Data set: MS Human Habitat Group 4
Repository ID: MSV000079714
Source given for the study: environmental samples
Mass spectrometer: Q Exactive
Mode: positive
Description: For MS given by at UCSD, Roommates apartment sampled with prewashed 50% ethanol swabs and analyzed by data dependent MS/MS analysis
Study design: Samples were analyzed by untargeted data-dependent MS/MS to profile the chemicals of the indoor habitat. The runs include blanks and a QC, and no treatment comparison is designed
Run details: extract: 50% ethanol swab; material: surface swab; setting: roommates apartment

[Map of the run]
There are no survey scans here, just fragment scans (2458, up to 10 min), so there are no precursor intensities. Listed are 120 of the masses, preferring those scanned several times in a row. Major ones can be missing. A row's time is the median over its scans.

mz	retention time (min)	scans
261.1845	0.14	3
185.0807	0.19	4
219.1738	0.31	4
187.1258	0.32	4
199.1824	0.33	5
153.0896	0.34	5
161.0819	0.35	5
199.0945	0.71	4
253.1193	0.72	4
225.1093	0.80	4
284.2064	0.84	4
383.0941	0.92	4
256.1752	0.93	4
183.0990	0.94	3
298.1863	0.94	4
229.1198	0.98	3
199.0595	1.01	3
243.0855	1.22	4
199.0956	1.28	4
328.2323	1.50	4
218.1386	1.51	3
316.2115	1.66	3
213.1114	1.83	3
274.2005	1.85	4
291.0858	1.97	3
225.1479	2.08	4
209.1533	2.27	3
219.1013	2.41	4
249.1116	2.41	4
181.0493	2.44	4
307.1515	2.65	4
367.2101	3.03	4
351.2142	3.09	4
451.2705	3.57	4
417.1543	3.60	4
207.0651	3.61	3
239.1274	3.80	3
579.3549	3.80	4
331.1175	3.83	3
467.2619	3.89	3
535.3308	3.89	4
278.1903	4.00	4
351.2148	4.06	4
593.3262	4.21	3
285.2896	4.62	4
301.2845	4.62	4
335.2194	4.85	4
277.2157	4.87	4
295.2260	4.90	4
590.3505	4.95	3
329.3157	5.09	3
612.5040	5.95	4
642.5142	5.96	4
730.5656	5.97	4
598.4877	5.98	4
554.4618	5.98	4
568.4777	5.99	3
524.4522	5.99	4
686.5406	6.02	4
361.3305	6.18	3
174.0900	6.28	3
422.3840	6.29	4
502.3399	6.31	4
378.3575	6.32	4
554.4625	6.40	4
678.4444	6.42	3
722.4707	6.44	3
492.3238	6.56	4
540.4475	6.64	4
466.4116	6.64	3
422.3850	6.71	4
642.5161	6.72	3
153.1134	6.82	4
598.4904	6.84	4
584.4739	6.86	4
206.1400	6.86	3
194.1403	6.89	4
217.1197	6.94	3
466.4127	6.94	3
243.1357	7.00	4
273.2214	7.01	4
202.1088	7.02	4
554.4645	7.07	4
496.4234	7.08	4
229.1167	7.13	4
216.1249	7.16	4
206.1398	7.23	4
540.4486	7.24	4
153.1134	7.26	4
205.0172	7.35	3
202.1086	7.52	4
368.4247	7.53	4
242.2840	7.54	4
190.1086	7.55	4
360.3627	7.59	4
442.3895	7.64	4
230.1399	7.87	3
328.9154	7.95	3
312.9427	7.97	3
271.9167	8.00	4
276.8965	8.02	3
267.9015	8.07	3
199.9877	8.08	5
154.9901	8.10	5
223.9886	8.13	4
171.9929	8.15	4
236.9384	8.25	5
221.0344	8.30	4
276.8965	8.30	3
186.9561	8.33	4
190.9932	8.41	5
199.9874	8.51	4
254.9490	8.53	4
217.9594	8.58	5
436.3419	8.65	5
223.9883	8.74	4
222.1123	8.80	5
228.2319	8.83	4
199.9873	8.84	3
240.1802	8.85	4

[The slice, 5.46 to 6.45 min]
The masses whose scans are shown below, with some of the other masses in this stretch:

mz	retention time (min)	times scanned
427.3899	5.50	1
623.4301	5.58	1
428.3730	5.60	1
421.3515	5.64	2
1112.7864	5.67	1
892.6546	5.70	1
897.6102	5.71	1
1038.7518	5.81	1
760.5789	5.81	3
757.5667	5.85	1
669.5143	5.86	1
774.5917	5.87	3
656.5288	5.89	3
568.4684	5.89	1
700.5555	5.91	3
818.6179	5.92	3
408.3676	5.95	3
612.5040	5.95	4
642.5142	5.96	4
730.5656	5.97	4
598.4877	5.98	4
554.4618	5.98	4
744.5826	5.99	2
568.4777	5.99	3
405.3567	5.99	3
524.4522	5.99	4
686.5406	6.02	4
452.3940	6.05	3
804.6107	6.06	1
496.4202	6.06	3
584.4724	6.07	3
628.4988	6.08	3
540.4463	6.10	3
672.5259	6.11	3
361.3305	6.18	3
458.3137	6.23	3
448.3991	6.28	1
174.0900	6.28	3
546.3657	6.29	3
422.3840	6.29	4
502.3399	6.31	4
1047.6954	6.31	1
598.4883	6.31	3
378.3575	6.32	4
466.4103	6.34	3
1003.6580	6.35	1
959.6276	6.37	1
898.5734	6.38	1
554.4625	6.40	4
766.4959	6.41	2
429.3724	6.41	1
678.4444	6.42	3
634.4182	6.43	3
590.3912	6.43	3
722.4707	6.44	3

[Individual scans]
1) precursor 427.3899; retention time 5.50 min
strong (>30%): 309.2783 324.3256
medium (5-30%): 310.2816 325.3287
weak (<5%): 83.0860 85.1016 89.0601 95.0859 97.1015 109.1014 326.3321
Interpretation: Tentatively carboxymethyl-dimethyl-[3-(octadecanoylamino)propyl]azanium, CCCCCCCCCCCCCCCCCC(=O)NCCC[N+](C)(C)CC(=O)[O-] or a related isomer (C25H50N2O3, [M+H]+).
Assigned peaks:
  m/z 83.0860 C6H11+
  m/z 309.2783 C20H37O2+
  m/z 324.3256 C21H42NO+

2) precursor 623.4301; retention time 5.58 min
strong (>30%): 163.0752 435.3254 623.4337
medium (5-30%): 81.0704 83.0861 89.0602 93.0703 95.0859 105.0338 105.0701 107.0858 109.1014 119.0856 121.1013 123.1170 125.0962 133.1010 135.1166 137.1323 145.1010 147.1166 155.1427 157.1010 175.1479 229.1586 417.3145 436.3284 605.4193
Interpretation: Composition C39H59O6+; not identified further. This scan alone may not settle the call.
Assigned peaks:
  m/z 81.0704 C6H9+
  m/z 83.0861 C6H11+
  m/z 93.0703 C7H9+
  m/z 95.0859 C7H11+
  m/z 105.0338 C7H5O+
  m/z 105.0701 C8H9+
  m/z 107.0858 C8H11+
  m/z 109.1014 C8H13+
  m/z 119.0856 C9H11+
  m/z 121.1013 C9H13+
  m/z 123.1170 C9H15+
  m/z 125.0962 C8H13O+
  m/z 133.1010 C10H13+
  m/z 135.1166 C10H15+
  m/z 137.1323 C10H17+
  m/z 145.1010 C11H13+
  m/z 147.1166 C11H15+
  m/z 155.1427 C10H19O+
  m/z 157.1010 C12H13+
  m/z 163.0752 C10H11O2+
  m/z 175.1479 C13H19+
  m/z 229.1586 C16H21O+
  m/z 417.3145 C30H41O+
  m/z 435.3254 C30H43O2+
  m/z 605.4193 C39H57O5+ (loss of H2O)
  m/z 623.4337 C39H59O6+ precursor

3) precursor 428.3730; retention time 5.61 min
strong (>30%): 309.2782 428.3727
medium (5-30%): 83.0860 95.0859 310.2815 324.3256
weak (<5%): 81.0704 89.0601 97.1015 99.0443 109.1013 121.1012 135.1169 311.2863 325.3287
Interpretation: Tentatively CCCCCCCCC=CCCCCCCCC(=O)OCC[N+](C)(CCO)CCO or a related isomer (C25H50NO4, [M]+).
Assigned peaks:
  m/z 81.0704 C6H9+
  m/z 83.0860 C6H11+
  m/z 95.0859 C7H11+
  m/z 97.1015 C7H13+
  m/z 309.2782 C20H37O2+
  m/z 324.3256 C21H42NO+
  m/z 428.3727 C25H50NO4+ precursor

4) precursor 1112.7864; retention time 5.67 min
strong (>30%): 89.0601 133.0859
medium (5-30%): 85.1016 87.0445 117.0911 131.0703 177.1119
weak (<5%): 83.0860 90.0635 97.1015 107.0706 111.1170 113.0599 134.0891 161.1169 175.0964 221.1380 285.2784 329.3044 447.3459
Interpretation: Tentatively CCCCCCCCCCCCCCOCCOCCOCCOCCOCCOCCOCCOCCOCCOCCOCCOCCOCCOCCOCCOCCOCCOCCOCCOCCO or a related isomer (C54H110O21, [M+NH4]+). Likely class: Organooxygen compounds.
Assigned peaks:
  m/z 85.1016 C6H13+
  m/z 87.0445 C4H7O2+
  m/z 89.0601 C4H9O2+
  m/z 97.1015 C7H13+
  m/z 117.0911 C6H13O2+
  m/z 131.0703 C6H11O3+
  m/z 133.0859 C6H13O3+
  m/z 177.1119 C8H17O4+

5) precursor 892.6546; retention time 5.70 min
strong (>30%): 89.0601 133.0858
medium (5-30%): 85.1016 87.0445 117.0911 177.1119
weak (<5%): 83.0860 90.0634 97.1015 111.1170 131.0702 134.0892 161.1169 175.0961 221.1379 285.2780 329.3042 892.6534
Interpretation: Tentatively CCCCCCCCCCCCCCOCCOCCOCCOCCOCCOCCOCCOCCOCCOCCOCCOCCOCCOCCOCCO or a related isomer (C44H90O16, [M+NH4]+).
Assigned peaks:
  m/z 85.1016 C6H13+
  m/z 87.0445 C4H7O2+
  m/z 89.0601 C4H9O2+
  m/z 97.1015 C7H13+
  m/z 117.0911 C6H13O2+
  m/z 131.0702 C6H11O3+
  m/z 133.0858 C6H13O3+
  m/z 177.1119 C8H17O4+
  m/z 285.2780 C18H37O2+
  m/z 892.6534 C44H94NO16+ precursor
Structure candidates for C44H90O16 [M+NH4]+, most likely first:
  33% CCCCCCCCCCCCCCOCCOCCOCCOCCOCCOCCOCCOCCOCCOCCOCCOCCOCCOCCOCCO
  67% not listed

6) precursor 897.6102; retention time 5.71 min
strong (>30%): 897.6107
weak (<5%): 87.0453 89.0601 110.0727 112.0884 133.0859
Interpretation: Appears at about the same time as scan 5, and together they fit one molecule, C44H90O16, as [M+NH4]+ there and [M+Na]+ here. Tentatively CCCCCCCCCCCCCCOCCOCCOCCOCCOCCOCCOCCOCCOCCOCCOCCOCCOCCOCCOCCO or a related isomer (C44H90O16, [M+Na]+). Another ion of the same compound would help confirm this.
Assigned peaks:
  m/z 89.0601 C4H9O2+
  m/z 133.0859 C6H13O3+
  m/z 897.6107 C44H90NaO16+ precursor

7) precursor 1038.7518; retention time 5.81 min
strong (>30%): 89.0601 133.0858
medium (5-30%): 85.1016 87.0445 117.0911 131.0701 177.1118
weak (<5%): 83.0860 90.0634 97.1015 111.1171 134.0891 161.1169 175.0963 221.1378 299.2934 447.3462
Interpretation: Tentative composition C51H108NO19+.
Assigned peaks:
  m/z 83.0860 C6H11+
  m/z 85.1016 C6H13+
  m/z 87.0445 C4H7O2+
  m/z 89.0601 C4H9O2+
  m/z 97.1015 C7H13+
  m/z 117.0911 C6H13O2+
  m/z 131.0701 C6H11O3+
  m/z 133.0858 C6H13O3+
  m/z 177.1118 C8H17O4+
Structure candidates for C51H104O19 [M+NH4]+, most likely first:
  19% CCCCCCCCCCCCCCCOCCOCCOCCOCCOCCOCCOCCOCCOCCOCCOCCOCCOCCOCCOCCOCCOCCOCCO
  3% CCCCCCCCCCCCCOCC(C)OCC(C)OCCOCCOCCOCCOCCOCCOCCOCCOCCOCCOCCOCCOCCOCCOCCOCCO (in silico)
  3% CCCCCCCCCCCCCOCCOCCOCCOCCOCCOCCOCCOCCOCCOCCOCCOCCOCCOCCOCCOCCOCCOCCOCC (in silico)
  75% not listed

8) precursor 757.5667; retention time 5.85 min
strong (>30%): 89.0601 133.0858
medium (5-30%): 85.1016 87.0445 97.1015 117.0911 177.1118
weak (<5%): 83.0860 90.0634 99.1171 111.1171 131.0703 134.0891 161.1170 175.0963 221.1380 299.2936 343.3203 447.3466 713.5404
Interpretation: C39H81O13+; most likely C39H80O13 as [M+H]+. No structure assigned.
Assigned peaks:
  m/z 83.0860 C6H11+
  m/z 85.1016 C6H13+
  m/z 87.0445 C4H7O2+
  m/z 89.0601 C4H9O2+
  m/z 97.1015 C7H13+
  m/z 117.0911 C6H13O2+
  m/z 133.0858 C6H13O3+
  m/z 177.1118 C8H17O4+
Structure candidates for C39H80O13 [M+H]+, most likely first:
  18% CCCCCCCCCCCCCCCOCCOCCOCCOCCOCCOCCOCCOCCOCCOCCOCCOCCO
  6% CCCCCCCCCCCCOCCOCCOCCOCCOCCOCCOCCOCCOCCOCCOCCOCCOC(C)C
  3% CCCCCCCCCCCCCOCC(C)OCC(C)OCCOCCOCCOCCOCCOCCOCCOCCOCCOCCO (in silico)
  73% not listed

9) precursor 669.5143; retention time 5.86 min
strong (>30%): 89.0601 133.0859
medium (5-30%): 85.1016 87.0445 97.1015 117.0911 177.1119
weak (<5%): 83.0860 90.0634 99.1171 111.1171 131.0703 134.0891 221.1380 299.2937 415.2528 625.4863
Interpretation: Tentatively CCCCCCCCCCCCCCCOCCOCCOCCOCCOCCOCCOCCOCCOCCOCCO or a related isomer (C35H72O11, [M+H]+).
Assigned peaks:
  m/z 85.1016 C6H13+
  m/z 87.0445 C4H7O2+
  m/z 89.0601 C4H9O2+
  m/z 97.1015 C7H13+
  m/z 117.0911 C6H13O2+
  m/z 133.0859 C6H13O3+
  m/z 177.1119 C8H17O4+
Structure candidates for C35H72O11 [M+H]+, most likely first:
  38% CCCCCCCCCCCCCCCOCCOCCOCCOCCOCCOCCOCCOCCOCCOCCO
  62% not listed

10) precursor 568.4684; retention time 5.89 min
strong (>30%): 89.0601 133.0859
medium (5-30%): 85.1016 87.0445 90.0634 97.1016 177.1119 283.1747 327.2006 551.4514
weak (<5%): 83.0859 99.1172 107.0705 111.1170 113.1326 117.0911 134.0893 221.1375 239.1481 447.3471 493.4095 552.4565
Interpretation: Fragments with one fitting formula: 133.0859 C6H13O3+, 97.1016 C7H13+, 89.0601 C4H9O2+, 87.0445 C4H7O2+, 85.1016 C6H13+.

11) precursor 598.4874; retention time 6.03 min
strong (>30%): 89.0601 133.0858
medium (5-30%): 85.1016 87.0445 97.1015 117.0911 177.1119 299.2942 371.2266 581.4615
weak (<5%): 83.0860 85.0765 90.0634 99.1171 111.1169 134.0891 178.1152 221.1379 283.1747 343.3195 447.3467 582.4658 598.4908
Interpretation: Tentatively CCCCCCCCCCCCCCCOCCOCCOCCOCCOCCOCCOCCOCCO or a related isomer (C31H64O9, [M+NH4]+).
Assigned peaks:
  m/z 85.1016 C6H13+
  m/z 87.0445 C4H7O2+
  m/z 97.1015 C7H13+
  m/z 117.0911 C6H13O2+
  m/z 299.2942 C19H39O2+
  m/z 371.2266 C16H35O9+
  m/z 581.4615 C31H65O9+ (loss of NH3)
  m/z 598.4908 C31H68NO9+ precursor

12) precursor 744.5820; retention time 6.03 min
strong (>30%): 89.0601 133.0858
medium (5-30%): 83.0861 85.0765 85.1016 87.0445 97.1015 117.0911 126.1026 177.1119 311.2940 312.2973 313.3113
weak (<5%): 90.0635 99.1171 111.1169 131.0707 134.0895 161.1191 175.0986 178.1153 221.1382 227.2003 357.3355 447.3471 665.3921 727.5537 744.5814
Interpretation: Tentatively CCCCCCCCCCCCCCCCOCCOCCOCCOCCOCCOCCOCCOCCOCCOCCOCCO or a related isomer (C38H78O12, [M+NH4]+).
Assigned peaks:
  m/z 83.0861 C6H11+
  m/z 85.1016 C6H13+
  m/z 87.0445 C4H7O2+
  m/z 89.0601 C4H9O2+
  m/z 97.1015 C7H13+
  m/z 111.1169 C8H15+
  m/z 117.0911 C6H13O2+
  m/z 133.0858 C6H13O3+
  m/z 177.1119 C8H17O4+
  m/z 221.1382 C10H21O5+
  m/z 311.2940 C20H39O2+
  m/z 313.3113 C20H41O2+
  m/z 744.5814 C38H82NO12+ precursor

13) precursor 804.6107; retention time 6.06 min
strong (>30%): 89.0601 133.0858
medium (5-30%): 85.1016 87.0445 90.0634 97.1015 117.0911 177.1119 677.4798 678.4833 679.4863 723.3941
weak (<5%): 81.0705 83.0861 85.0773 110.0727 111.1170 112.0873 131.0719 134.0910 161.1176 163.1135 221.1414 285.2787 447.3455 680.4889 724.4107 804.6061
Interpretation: Fragments with one fitting formula: 133.0858 C6H13O3+, 117.0911 C6H13O2+, 97.1015 C7H13+, 89.0601 C4H9O2+, 87.0445 C4H7O2+, 85.1016 C6H13+.

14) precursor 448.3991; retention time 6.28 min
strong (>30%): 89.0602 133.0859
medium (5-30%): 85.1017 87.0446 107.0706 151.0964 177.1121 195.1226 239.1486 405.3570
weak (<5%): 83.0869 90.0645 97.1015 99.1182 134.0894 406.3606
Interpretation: Tentative composition C25H54NO5+.
Assigned peaks:
  m/z 85.1017 C6H13+
  m/z 87.0446 C4H7O2+
  m/z 97.1015 C7H13+
  m/z 107.0706 C4H11O3+
  m/z 151.0964 C6H15O4+
  m/z 195.1226 C8H19O5+
  m/z 405.3570 C23H49O5+ (loss of C2H5N)

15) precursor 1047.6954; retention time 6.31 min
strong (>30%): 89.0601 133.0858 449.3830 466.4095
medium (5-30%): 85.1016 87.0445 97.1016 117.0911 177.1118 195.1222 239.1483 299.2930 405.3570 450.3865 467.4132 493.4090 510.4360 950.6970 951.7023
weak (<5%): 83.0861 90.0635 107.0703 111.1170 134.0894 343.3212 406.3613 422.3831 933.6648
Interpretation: Fragments with one fitting formula: 133.0858 C6H13O3+, 117.0911 C6H13O2+, 97.1016 C7H13+, 89.0601 C4H9O2+, 87.0445 C4H7O2+, 85.1016 C6H13+.

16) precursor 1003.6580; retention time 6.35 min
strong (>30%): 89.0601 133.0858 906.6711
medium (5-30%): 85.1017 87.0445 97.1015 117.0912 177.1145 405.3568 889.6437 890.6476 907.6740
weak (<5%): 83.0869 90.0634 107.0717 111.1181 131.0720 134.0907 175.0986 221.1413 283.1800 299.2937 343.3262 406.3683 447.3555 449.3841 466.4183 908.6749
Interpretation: Fragments with one fitting formula: 133.0858 C6H13O3+, 117.0912 C6H13O2+, 97.1015 C7H13+, 89.0601 C4H9O2+, 87.0445 C4H7O2+, 85.1017 C6H13+.

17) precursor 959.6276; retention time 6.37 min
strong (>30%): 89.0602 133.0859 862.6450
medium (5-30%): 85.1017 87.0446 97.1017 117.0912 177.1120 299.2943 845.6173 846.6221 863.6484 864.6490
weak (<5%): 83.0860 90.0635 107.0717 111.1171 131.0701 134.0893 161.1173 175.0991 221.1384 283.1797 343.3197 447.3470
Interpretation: Fragments with one fitting formula: 133.0859 C6H13O3+, 117.0912 C6H13O2+, 97.1017 C7H13+, 89.0602 C4H9O2+, 87.0446 C4H7O2+, 85.1017 C6H13+.

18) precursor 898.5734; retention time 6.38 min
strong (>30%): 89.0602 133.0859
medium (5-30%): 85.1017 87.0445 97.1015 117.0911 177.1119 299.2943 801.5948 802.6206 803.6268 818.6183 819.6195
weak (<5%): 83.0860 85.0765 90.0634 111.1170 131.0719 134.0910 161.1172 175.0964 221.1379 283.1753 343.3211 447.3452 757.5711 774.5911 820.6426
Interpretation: Mass differences fit SO3 to 818.6183. Fragments with one fitting formula: 133.0859 C6H13O3+, 117.0911 C6H13O2+, 97.1015 C7H13+, 89.0602 C4H9O2+, 87.0445 C4H7O2+, 85.1017 C6H13+.

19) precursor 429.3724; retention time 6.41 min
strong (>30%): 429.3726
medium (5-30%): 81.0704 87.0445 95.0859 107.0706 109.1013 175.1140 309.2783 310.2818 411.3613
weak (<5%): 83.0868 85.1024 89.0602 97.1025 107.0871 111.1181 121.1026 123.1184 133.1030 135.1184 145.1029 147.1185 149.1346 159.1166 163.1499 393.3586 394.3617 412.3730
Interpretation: Composition C29H49O2+; not identified further.

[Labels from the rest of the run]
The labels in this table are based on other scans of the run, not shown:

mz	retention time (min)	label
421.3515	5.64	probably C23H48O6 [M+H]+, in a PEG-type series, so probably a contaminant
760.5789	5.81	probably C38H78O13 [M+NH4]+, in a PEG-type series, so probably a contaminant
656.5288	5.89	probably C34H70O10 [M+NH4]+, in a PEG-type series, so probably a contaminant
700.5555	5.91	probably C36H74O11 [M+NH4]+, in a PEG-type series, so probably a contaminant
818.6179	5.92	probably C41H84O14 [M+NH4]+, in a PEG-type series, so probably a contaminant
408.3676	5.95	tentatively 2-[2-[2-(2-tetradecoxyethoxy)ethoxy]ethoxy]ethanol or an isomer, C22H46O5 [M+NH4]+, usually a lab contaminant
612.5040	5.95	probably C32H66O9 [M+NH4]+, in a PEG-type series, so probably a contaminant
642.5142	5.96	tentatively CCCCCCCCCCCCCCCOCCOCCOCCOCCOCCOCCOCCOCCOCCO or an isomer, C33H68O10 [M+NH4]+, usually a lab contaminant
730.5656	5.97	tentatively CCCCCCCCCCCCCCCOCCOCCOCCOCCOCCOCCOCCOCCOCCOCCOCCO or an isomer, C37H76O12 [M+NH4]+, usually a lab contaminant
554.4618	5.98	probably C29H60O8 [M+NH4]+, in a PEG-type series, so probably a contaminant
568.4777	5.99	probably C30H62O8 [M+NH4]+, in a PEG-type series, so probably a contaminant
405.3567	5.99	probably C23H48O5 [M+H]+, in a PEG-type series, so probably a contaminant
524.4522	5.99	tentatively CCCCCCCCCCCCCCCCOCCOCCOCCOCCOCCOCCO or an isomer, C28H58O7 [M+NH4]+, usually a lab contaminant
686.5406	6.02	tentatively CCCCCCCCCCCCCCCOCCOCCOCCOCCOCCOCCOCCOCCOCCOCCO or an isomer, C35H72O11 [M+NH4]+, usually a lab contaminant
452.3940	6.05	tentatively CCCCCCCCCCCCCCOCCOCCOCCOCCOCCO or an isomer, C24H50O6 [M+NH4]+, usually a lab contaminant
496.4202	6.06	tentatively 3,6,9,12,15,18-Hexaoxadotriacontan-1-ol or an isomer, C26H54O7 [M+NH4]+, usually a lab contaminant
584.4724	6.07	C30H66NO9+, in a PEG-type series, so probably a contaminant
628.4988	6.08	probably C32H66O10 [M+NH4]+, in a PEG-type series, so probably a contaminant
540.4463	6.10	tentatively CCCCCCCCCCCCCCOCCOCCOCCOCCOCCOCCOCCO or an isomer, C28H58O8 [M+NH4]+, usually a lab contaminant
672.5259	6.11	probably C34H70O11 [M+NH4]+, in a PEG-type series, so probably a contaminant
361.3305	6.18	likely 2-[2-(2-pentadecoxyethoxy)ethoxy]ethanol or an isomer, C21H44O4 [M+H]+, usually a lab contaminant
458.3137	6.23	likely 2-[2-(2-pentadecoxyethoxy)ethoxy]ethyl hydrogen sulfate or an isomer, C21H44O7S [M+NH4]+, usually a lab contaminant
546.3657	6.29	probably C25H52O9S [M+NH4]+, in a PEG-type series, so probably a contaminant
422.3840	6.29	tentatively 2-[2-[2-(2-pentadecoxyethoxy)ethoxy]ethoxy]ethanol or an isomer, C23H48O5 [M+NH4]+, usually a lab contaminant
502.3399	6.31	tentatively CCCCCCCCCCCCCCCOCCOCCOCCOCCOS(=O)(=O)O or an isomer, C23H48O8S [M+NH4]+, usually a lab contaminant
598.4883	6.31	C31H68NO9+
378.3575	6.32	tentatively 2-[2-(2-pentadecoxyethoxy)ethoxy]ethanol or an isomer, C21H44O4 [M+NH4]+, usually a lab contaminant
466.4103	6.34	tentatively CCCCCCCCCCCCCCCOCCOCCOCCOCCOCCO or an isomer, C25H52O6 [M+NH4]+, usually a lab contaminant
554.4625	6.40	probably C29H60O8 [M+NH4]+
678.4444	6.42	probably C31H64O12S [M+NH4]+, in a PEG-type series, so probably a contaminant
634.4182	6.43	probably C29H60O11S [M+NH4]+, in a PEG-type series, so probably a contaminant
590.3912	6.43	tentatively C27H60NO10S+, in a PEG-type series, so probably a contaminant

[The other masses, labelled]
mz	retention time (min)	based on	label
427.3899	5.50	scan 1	tentatively carboxymethyl-dimethyl-[3-(octadecanoylamino)propyl]azanium or an isomer, C25H50N2O3 [M+H]+, usually a lab contaminant
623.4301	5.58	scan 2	probably C39H59O6+
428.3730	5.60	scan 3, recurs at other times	tentatively CCCCCCCCC=CCCCCCCCC(=O)OCC[N+](C)(CCO)CCO or an isomer, C25H50NO4 [M]+, usually a lab contaminant (perhaps background, or a peak's tail)
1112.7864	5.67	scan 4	tentatively CCCCCCCCCCCCCCOCCOCCOCCOCCOCCOCCOCCOCCOCCOCCOCCOCCOCCOCCOCCOCCOCCOCCOCCOCCO or an isomer, C54H110O21 [M+NH4]+, usually a lab contaminant
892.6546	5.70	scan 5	tentatively CCCCCCCCCCCCCCOCCOCCOCCOCCOCCOCCOCCOCCOCCOCCOCCOCCOCCOCCOCCO or an isomer, C44H90O16 [M+NH4]+, usually a lab contaminant
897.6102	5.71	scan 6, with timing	probably [M+Na]+ of the molecule that gives 892.6546 (C44H90O16), usually a lab contaminant
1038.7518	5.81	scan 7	tentatively C51H108NO19+, in a PEG-type series, so probably a contaminant
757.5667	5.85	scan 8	probably C39H80O13 [M+H]+, in a PEG-type series, so probably a contaminant
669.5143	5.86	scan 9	tentatively CCCCCCCCCCCCCCCOCCOCCOCCOCCOCCOCCOCCOCCOCCOCCO or an isomer, C35H72O11 [M+H]+, usually a lab contaminant
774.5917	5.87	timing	probably [M+NH4]+ of the molecule that gives 757.5667 (C39H80O13), in a PEG-type series, so probably a contaminant
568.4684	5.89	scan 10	unknown
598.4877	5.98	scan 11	tentatively CCCCCCCCCCCCCCCOCCOCCOCCOCCOCCOCCOCCOCCO or an isomer, C31H64O9 [M+NH4]+, usually a lab contaminant
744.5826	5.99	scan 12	tentatively CCCCCCCCCCCCCCCCOCCOCCOCCOCCOCCOCCOCCOCCOCCOCCOCCO or an isomer, C38H78O12 [M+NH4]+, usually a lab contaminant
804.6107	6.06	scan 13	unknown
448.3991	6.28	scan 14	tentatively C25H54NO5+
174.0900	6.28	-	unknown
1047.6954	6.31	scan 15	unknown
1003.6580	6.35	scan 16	unknown
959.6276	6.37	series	probably an ethoxylated polymer, one of a series with steps of C2H4O
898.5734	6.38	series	probably an ethoxylated polymer, one of a series with steps of C2H4O
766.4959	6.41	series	probably an ethoxylated polymer, one of a series with steps of C2H4O
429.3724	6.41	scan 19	probably C29H49O2+
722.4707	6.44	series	probably an ethoxylated polymer, one of a series with steps of C2H4O

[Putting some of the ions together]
- At 5.70 min, 2 masses probably come from one molecule, tentatively CCCCCCCCCCCCCCOCCOCCOCCOCCOCCOCCOCCOCCOCCOCCOCCOCCOCCOCCOCCO or an isomer (C44H90O16), usually a lab contaminant: 892.6546 [M+NH4]+ and 897.6102 [M+Na]+.
- At 5.85 min, 2 masses probably come from one molecule, C39H80O13, in a PEG-type series, so probably a contaminant: 757.5667 [M+H]+ and 774.5917 [M+NH4]+.